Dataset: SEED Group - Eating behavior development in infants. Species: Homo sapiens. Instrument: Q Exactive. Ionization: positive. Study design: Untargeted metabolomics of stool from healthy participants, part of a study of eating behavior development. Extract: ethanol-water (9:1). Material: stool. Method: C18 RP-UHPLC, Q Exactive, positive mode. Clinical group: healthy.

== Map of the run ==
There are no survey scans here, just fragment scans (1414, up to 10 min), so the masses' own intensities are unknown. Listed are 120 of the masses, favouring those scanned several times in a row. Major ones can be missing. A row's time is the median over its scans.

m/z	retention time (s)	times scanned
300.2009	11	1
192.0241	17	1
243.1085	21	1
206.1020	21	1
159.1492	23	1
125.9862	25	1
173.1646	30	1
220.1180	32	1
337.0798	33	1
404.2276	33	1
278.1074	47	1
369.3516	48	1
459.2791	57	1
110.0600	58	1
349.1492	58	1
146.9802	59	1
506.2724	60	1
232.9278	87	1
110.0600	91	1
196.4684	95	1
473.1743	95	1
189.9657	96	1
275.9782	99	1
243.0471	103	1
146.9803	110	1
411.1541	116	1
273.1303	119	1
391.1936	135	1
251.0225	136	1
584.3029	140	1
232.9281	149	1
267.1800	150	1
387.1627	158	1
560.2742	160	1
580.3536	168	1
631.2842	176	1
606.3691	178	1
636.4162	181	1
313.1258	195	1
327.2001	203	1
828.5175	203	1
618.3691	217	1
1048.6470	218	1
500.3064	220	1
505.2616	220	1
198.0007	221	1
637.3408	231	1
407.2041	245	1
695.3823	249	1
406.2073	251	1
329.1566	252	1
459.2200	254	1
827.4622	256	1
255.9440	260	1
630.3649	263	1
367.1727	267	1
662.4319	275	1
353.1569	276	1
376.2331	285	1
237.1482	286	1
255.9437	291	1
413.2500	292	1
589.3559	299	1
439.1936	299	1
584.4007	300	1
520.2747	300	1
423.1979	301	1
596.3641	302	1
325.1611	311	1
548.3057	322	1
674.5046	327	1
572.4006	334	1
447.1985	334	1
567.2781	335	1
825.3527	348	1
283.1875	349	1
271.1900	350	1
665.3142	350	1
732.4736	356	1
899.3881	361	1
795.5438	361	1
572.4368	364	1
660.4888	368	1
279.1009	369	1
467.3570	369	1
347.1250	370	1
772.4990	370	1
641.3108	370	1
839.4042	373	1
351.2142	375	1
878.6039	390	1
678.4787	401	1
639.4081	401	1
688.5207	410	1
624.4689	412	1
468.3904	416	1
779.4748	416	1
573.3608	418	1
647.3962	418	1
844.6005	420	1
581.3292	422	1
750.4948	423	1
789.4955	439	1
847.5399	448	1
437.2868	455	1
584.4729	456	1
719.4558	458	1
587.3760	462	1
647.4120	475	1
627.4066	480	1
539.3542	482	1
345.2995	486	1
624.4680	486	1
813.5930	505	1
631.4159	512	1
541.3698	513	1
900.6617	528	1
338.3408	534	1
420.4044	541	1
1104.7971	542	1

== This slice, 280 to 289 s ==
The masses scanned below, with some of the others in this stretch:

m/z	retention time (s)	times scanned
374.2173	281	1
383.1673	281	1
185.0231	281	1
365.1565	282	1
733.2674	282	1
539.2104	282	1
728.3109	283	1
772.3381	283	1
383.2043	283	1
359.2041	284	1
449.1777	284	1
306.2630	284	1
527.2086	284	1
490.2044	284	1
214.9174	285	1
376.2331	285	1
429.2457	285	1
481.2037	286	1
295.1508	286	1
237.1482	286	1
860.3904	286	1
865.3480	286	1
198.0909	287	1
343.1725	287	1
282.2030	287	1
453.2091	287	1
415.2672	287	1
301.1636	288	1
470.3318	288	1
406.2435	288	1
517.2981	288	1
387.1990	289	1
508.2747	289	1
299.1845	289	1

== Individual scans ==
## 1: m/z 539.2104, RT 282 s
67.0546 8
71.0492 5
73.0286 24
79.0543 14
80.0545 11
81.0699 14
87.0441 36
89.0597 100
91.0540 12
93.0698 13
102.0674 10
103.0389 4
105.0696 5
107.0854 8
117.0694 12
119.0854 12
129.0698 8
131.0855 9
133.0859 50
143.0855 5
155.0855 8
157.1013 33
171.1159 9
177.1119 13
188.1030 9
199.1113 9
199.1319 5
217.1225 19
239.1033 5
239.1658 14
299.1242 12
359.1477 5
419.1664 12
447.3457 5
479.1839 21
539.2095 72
Best ion formula, uncertain: C24H36NaO12+.
Peaks:
- 539.2095 C24H36NaO12+ (precursor)
- 419.1664 C20H28NaO8+
- 239.1033 C14H16NaO2+
- 217.1225 C14H17O2+
- 199.1319 C11H19O3+
- 199.1113 C14H15O+
- 177.1119 C8H17O4+
- 171.1159 C13H15+
- 157.1013 C12H13+
- 155.0855 C12H11+
- 143.0855 C11H11+
- 131.0855 C10H11+
- 129.0698 C10H9+
- 119.0854 C9H11+
- 117.0694 C9H9+
- 107.0854 C8H11+
- 105.0696 C8H9+
- 103.0389 C4H7O3+
- 93.0698 C7H9+
- 91.0540 C7H7+
- 89.0597 C4H9O2+
- 87.0441 C4H7O2+
- 81.0699 C6H9+
- 79.0543 C6H7+
- 73.0286 C3H5O2+
- 71.0492 C4H7O+
- 67.0546 C5H7+

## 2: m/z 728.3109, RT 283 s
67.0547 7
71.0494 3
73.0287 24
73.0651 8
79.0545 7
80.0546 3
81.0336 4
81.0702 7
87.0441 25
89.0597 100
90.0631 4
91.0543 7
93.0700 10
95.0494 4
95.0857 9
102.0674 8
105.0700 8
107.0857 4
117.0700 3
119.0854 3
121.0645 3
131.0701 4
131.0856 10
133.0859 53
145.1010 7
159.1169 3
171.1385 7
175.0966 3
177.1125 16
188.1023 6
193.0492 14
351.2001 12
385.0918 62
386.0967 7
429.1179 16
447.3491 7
C34H50NO16+; most likely C34H46O16 as [M+NH4]+. No structure assigned.
Peaks:
- 385.0918 C20H17O8+
- 193.0492 C10H9O4+
- 177.1125 C8H17O4+
- 171.1385 C10H19O2+
- 145.1010 C11H13+
- 131.0856 C10H11+
- 105.0700 C8H9+
- 95.0857 C7H11+
- 95.0494 C6H7O+
- 93.0700 C7H9+
- 91.0543 C7H7+
- 89.0597 C4H9O2+
- 87.0441 C4H7O2+
- 81.0702 C6H9+
- 79.0545 C6H7+
- 73.0651 C4H9O+
- 73.0287 C3H5O2+
- 67.0547 C5H7+

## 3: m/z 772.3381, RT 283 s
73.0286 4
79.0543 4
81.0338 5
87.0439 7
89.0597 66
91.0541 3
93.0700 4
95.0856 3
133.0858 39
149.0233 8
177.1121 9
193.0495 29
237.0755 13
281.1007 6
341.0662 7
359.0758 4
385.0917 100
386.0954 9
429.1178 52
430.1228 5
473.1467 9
Best ion formula, uncertain: C36H54NO17+.
Candidates for C36H50O17 [M+NH4]+, with the chance of each:
- O=C(OCCOCCOCCOCCO)c1ccc(C(=O)OCCOCCOC(=O)c2ccc(C(=O)OCCOCCOCCOCCO)cc2)cc1 (in silico): 10%
- not listed: 90%
Peaks:
- 385.0917 C20H17O8+
- 341.0662 C18H13O7+
- 237.0755 C12H13O5+
- 193.0495 C10H9O4+
- 177.1121 C8H17O4+
- 149.0233 C8H5O3+
- 89.0597 C4H9O2+
- 87.0439 C4H7O2+
- 81.0338 C5H5O+
- 73.0286 C3H5O2+

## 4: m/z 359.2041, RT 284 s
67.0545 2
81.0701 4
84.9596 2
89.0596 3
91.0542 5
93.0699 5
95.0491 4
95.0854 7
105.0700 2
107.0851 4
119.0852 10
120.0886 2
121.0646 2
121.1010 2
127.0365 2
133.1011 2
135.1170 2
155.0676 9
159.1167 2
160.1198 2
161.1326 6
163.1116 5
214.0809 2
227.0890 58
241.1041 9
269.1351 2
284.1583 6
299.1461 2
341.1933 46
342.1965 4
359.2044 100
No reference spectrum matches. Candidate ion formulas, none certain: C16H32NaO7+ 0.35; C22H31O2S+ 0.11. Mass differences fit H2O to 341.1933. Small ions: 163.1116 C11H15O+, 161.1326 C12H17+, 119.0852 C9H11+, 107.0851 C8H11+, 95.0854 C7H11+, 95.0491 C6H7O+, 93.0699 C7H9+, 91.0542 C7H7+, 81.0701 C6H9+.

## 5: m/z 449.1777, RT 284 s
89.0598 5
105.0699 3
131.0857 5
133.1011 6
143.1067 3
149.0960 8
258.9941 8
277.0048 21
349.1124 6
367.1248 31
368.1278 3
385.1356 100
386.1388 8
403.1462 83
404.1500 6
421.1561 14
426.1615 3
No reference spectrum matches. No formula scored well. Small ions: 149.0960 C10H13O+, 131.0857 C10H11+, 89.0598 C4H9O2+.

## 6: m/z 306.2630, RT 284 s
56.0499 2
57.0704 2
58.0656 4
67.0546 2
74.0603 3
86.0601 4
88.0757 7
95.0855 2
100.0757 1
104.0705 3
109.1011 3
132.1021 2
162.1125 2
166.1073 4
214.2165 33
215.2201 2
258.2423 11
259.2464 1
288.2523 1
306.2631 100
Best ion formula, uncertain: C16H36NO4+.
Candidates for C16H35NO4 [M+H]+, with the chance of each:
- 3-[decyl(2,3-dihydroxypropyl)amino]propane-1,2-diol, CCCCCCCCCCN(CC(O)CO)CC(O)CO: 9%
- CCCCCCCCCC[N+]([O-])(CCO)CCOCCO (in silico): 6%
- not listed: 85%
Peaks:
- 306.2631 C16H36NO4+ (precursor)
- 288.2523 C16H34NO3+
- 258.2423 C15H32NO2+
- 214.2165 C13H28NO+
- 166.1073 C6H16NO4+
- 162.1125 C7H16NO3+
- 132.1021 C6H14NO2+
- 109.1011 C8H13+
- 104.0705 C4H10NO2+
- 95.0855 C7H11+
- 88.0757 C4H10NO+
- 86.0601 C4H8NO+
- 74.0603 C3H8NO+
- 67.0546 C5H7+
- 58.0656 C3H8N+
- 57.0704 C4H9+
- 56.0499 C3H6N+

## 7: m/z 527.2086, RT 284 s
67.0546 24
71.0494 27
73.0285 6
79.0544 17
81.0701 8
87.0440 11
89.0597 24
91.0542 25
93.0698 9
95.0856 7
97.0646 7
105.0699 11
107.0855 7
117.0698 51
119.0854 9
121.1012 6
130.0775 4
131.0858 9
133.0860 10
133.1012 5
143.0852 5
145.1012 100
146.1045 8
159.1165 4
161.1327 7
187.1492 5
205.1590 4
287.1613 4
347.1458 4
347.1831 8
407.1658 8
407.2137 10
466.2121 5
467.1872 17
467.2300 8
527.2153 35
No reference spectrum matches. Candidate ion formulas, none certain: C20H35N2O14+ 0.43. Mass differences fit C2H4O2 to 467.1872. Small ions: 161.1327 C12H17+, 145.1012 C11H13+, 143.0852 C11H11+, 131.0858 C10H11+, 121.1012 C9H13+, 119.0854 C9H11+, 117.0698 C9H9+, 107.0855 C8H11+, 105.0699 C8H9+, 97.0646 C6H9O+, 95.0856 C7H11+, 93.0698 C7H9+, 91.0542 C7H7+, 89.0597 C4H9O2+, 87.0440 C4H7O2+, 81.0701 C6H9+, 79.0544 C6H7+, 73.0285 C3H5O2+, 71.0494 C4H7O+, 67.0546 C5H7+. Often a marker: 91.0542 (benzyl or tropylium), 89.0597 (polyethylene glycol unit); isomers are possible.

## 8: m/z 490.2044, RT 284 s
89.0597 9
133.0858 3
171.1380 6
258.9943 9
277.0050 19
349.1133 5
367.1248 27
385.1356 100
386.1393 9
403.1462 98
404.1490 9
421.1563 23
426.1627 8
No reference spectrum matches. No formula scored well. Small ions: 171.1380 C10H19O2+, 89.0597 C4H9O2+.

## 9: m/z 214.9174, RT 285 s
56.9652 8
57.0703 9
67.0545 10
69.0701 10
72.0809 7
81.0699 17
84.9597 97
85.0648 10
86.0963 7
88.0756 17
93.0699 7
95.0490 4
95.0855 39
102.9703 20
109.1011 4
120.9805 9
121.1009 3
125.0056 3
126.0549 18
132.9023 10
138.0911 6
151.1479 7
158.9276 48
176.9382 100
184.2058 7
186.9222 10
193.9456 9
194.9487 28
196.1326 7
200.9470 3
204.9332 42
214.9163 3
Reads as inorganic or metal-containing ion.

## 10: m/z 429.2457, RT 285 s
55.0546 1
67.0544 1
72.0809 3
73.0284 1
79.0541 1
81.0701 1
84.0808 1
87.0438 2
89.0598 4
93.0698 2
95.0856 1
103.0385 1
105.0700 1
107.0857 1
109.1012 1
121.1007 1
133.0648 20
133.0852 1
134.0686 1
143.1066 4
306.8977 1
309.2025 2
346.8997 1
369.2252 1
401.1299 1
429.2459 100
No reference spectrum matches. No formula scored well. Small ions: 143.1066 C8H15O2+, 105.0700 C8H9+, 103.0385 C4H7O3+, 93.0698 C7H9+, 89.0598 C4H9O2+, 87.0438 C4H7O2+, 81.0701 C6H9+, 72.0809 C4H10N+. Often a marker: 89.0598 (polyethylene glycol unit); isomers are possible.

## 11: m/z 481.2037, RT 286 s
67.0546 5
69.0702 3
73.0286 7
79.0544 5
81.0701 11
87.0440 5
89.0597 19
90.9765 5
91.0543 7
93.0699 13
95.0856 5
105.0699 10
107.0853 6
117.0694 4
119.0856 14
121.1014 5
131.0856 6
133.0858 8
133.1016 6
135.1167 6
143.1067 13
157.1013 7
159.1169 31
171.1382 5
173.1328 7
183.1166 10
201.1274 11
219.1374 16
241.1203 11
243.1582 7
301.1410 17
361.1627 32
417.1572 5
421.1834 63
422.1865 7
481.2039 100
C22H34NaO10+; most likely C22H34O10 as [M+Na]+. No structure assigned.
Peaks:
- 481.2039 C22H34NaO10+ (precursor)
- 421.1834 C20H30NaO8+
- 361.1627 C18H26NaO6+
- 301.1410 C16H22NaO4+
- 243.1582 C13H23O4+
- 241.1203 C14H18NaO2+
- 219.1374 C14H19O2+
- 201.1274 C14H17O+
- 183.1166 C14H15+
- 173.1328 C13H17+
- 171.1382 C10H19O2+
- 159.1169 C12H15+
- 157.1013 C12H13+
- 143.1067 C8H15O2+
- 135.1167 C10H15+
- 131.0856 C10H11+
- 121.1014 C9H13+
- 119.0856 C9H11+
- 117.0694 C9H9+
- 107.0853 C8H11+
- 105.0699 C8H9+
- 95.0856 C7H11+
- 93.0699 C7H9+
- 91.0543 C7H7+
- 89.0597 C4H9O2+
- 87.0440 C4H7O2+
- 81.0701 C6H9+
- 79.0544 C6H7+
- 73.0286 C3H5O2+
- 69.0702 C5H9+
- 67.0546 C5H7+

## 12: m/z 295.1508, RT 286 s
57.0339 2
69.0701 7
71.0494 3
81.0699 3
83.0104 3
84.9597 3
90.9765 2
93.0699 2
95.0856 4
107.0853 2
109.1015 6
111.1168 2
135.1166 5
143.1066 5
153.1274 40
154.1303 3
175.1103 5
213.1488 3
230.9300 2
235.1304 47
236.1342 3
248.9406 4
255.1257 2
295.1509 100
C14H24NaO5+; most likely C14H24O5 as [M+Na]+. No structure assigned.
Peaks:
- 295.1509 C14H24NaO5+ (precursor)
- 235.1304 C12H20NaO3+
- 213.1488 C12H21O3+
- 175.1103 C10H16NaO+
- 153.1274 C10H17O+
- 143.1066 C8H15O2+
- 135.1166 C10H15+
- 111.1168 C8H15+
- 109.1015 C8H13+
- 107.0853 C8H11+
- 95.0856 C7H11+
- 93.0699 C7H9+
- 83.0104 C2H4NaO2+
- 81.0699 C6H9+
- 71.0494 C4H7O+
- 69.0701 C5H9+
- 57.0339 C3H5O+

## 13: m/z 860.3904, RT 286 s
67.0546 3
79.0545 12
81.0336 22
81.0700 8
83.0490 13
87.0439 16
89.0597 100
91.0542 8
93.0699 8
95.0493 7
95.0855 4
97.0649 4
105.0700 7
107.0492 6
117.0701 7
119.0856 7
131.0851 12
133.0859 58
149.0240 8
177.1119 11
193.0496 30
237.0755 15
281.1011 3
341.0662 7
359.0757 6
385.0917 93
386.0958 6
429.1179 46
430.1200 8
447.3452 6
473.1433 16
C40H62NO19+; most likely C40H58O19 as [M+NH4]+. No structure assigned.
Peaks:
- 473.1433 C24H25O10+
- 429.1179 C22H21O9+
- 385.0917 C20H17O8+
- 359.0757 C18H15O8+
- 341.0662 C18H13O7+
- 237.0755 C12H13O5+
- 193.0496 C10H9O4+
- 177.1119 C8H17O4+
- 149.0240 C8H5O3+
- 131.0851 C10H11+
- 119.0856 C9H11+
- 117.0701 C9H9+
- 107.0492 C7H7O+
- 105.0700 C8H9+
- 95.0493 C6H7O+
- 93.0699 C7H9+
- 91.0542 C7H7+
- 89.0597 C4H9O2+
- 87.0439 C4H7O2+
- 83.0490 C5H7O+
- 81.0700 C6H9+
- 81.0336 C5H5O+
- 79.0545 C6H7+

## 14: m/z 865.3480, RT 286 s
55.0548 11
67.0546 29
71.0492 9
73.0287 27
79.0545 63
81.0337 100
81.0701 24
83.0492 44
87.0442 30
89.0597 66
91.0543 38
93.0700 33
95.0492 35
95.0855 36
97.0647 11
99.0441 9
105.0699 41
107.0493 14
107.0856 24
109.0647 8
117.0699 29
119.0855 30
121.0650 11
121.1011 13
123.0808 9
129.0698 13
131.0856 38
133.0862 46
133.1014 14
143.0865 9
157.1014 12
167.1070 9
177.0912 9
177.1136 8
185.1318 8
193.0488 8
Elutes with scan 13, and together they fit one molecule, C40H58O19, as [M+NH4]+ there and [M+Na]+ here. So this ion is probably C40H58NaO19+.
Peaks:
- 193.0488 C10H9O4+
- 185.1318 C14H17+
- 177.0912 C11H13O2+
- 167.1070 C10H15O2+
- 157.1014 C12H13+
- 131.0856 C10H11+
- 129.0698 C10H9+
- 123.0808 C8H11O+
- 121.1011 C9H13+
- 121.0650 C8H9O+
- 119.0855 C9H11+
- 117.0699 C9H9+
- 109.0647 C7H9O+
- 107.0856 C8H11+
- 107.0493 C7H7O+
- 105.0699 C8H9+
- 99.0441 C5H7O2+
- 97.0647 C6H9O+
- 95.0855 C7H11+
- 95.0492 C6H7O+
- 93.0700 C7H9+
- 91.0543 C7H7+
- 89.0597 C4H9O2+
- 87.0442 C4H7O2+
- 83.0492 C5H7O+
- 81.0701 C6H9+
- 81.0337 C5H5O+
- 79.0545 C6H7+
- 73.0287 C3H5O2+
- 71.0492 C4H7O+
- 67.0546 C5H7+
- 55.0548 C4H7+

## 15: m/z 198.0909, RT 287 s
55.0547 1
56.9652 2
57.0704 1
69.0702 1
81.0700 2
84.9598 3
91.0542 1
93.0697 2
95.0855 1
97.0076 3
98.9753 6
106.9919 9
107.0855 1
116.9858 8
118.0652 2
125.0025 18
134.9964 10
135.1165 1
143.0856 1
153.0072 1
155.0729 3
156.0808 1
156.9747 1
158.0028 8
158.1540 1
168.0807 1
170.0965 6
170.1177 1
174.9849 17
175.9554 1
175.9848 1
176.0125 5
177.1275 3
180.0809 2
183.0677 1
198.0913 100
Reads as calcium adduct ion (CaC7H16N3O+).

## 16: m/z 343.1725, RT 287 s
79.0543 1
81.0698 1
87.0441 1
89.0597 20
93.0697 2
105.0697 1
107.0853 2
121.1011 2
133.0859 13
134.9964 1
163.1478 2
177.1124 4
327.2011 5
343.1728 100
Best ion formula, uncertain: C15H28NaO7+. Another ion of the same compound would help confirm this.
Peaks:
- 343.1728 C15H28NaO7+ (precursor)
- 177.1124 C8H17O4+
- 163.1478 C12H19+
- 121.1011 C9H13+
- 107.0853 C8H11+
- 93.0697 C7H9+
- 89.0597 C4H9O2+
- 87.0441 C4H7O2+

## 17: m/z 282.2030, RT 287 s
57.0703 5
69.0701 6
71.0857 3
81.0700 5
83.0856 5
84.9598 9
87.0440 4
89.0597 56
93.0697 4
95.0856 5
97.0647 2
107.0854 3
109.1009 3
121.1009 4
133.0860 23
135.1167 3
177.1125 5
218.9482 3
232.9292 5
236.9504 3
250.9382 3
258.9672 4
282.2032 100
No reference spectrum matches. No formula scored well. Small ions: 89.0597 C4H9O2+, 87.0440 C4H7O2+, 83.0856 C6H11+, 81.0700 C6H9+, 71.0857 C5H11+, 69.0701 C5H9+, 57.0703 C4H9+. Often a marker: 89.0597 (polyethylene glycol unit); isomers are possible.

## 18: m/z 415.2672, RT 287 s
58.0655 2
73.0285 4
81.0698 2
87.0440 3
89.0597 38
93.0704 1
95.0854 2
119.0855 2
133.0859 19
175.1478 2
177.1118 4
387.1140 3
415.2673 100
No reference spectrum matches. No formula scored well. Small ions: 119.0855 C9H11+, 89.0597 C4H9O2+, 87.0440 C4H7O2+, 73.0285 C3H5O2+. Often a marker: 89.0597 (polyethylene glycol unit); isomers are possible.

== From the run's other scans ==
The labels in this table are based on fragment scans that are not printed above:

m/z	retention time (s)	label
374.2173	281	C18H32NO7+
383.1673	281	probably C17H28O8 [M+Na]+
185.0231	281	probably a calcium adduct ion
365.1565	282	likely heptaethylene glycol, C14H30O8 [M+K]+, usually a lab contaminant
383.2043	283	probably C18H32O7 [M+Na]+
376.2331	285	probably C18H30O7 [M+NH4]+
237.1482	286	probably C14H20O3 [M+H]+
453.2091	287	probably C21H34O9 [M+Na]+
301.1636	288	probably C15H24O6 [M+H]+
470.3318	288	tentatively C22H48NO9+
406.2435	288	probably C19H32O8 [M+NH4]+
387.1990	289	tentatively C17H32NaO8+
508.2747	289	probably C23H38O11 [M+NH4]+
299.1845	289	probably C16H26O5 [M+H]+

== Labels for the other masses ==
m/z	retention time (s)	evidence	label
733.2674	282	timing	probably [M+Na]+ of the molecule that gives 728.3109 (C34H46O16)
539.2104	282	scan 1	tentatively C24H36NaO12+
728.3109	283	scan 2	probably C34H46O16 [M+NH4]+
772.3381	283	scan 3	tentatively C36H54NO17+
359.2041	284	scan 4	unassigned
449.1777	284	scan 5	unassigned
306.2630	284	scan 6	tentatively C16H36NO4+
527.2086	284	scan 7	unassigned
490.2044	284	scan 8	unassigned
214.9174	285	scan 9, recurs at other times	probably an inorganic or metal-containing ion (perhaps background, or a peak's tail)
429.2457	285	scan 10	unassigned
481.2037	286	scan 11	probably C22H34O10 [M+Na]+
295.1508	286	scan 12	probably C14H24O5 [M+Na]+
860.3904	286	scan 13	probably C40H58O19 [M+NH4]+
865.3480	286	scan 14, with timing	probably [M+Na]+ of the molecule that gives 860.3904 (C40H58O19)
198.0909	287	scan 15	probably a calcium adduct ion
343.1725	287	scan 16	tentatively C15H28NaO7+
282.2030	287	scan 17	unassigned
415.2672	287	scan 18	unassigned
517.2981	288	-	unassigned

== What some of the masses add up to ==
- At 283 s, 2 masses probably come from one molecule, C34H46O16: 728.3109 [M+NH4]+ and 733.2674 [M+Na]+.
- At 286 s, 2 masses probably come from one molecule, C40H58O19: 860.3904 [M+NH4]+ and 865.3480 [M+Na]+.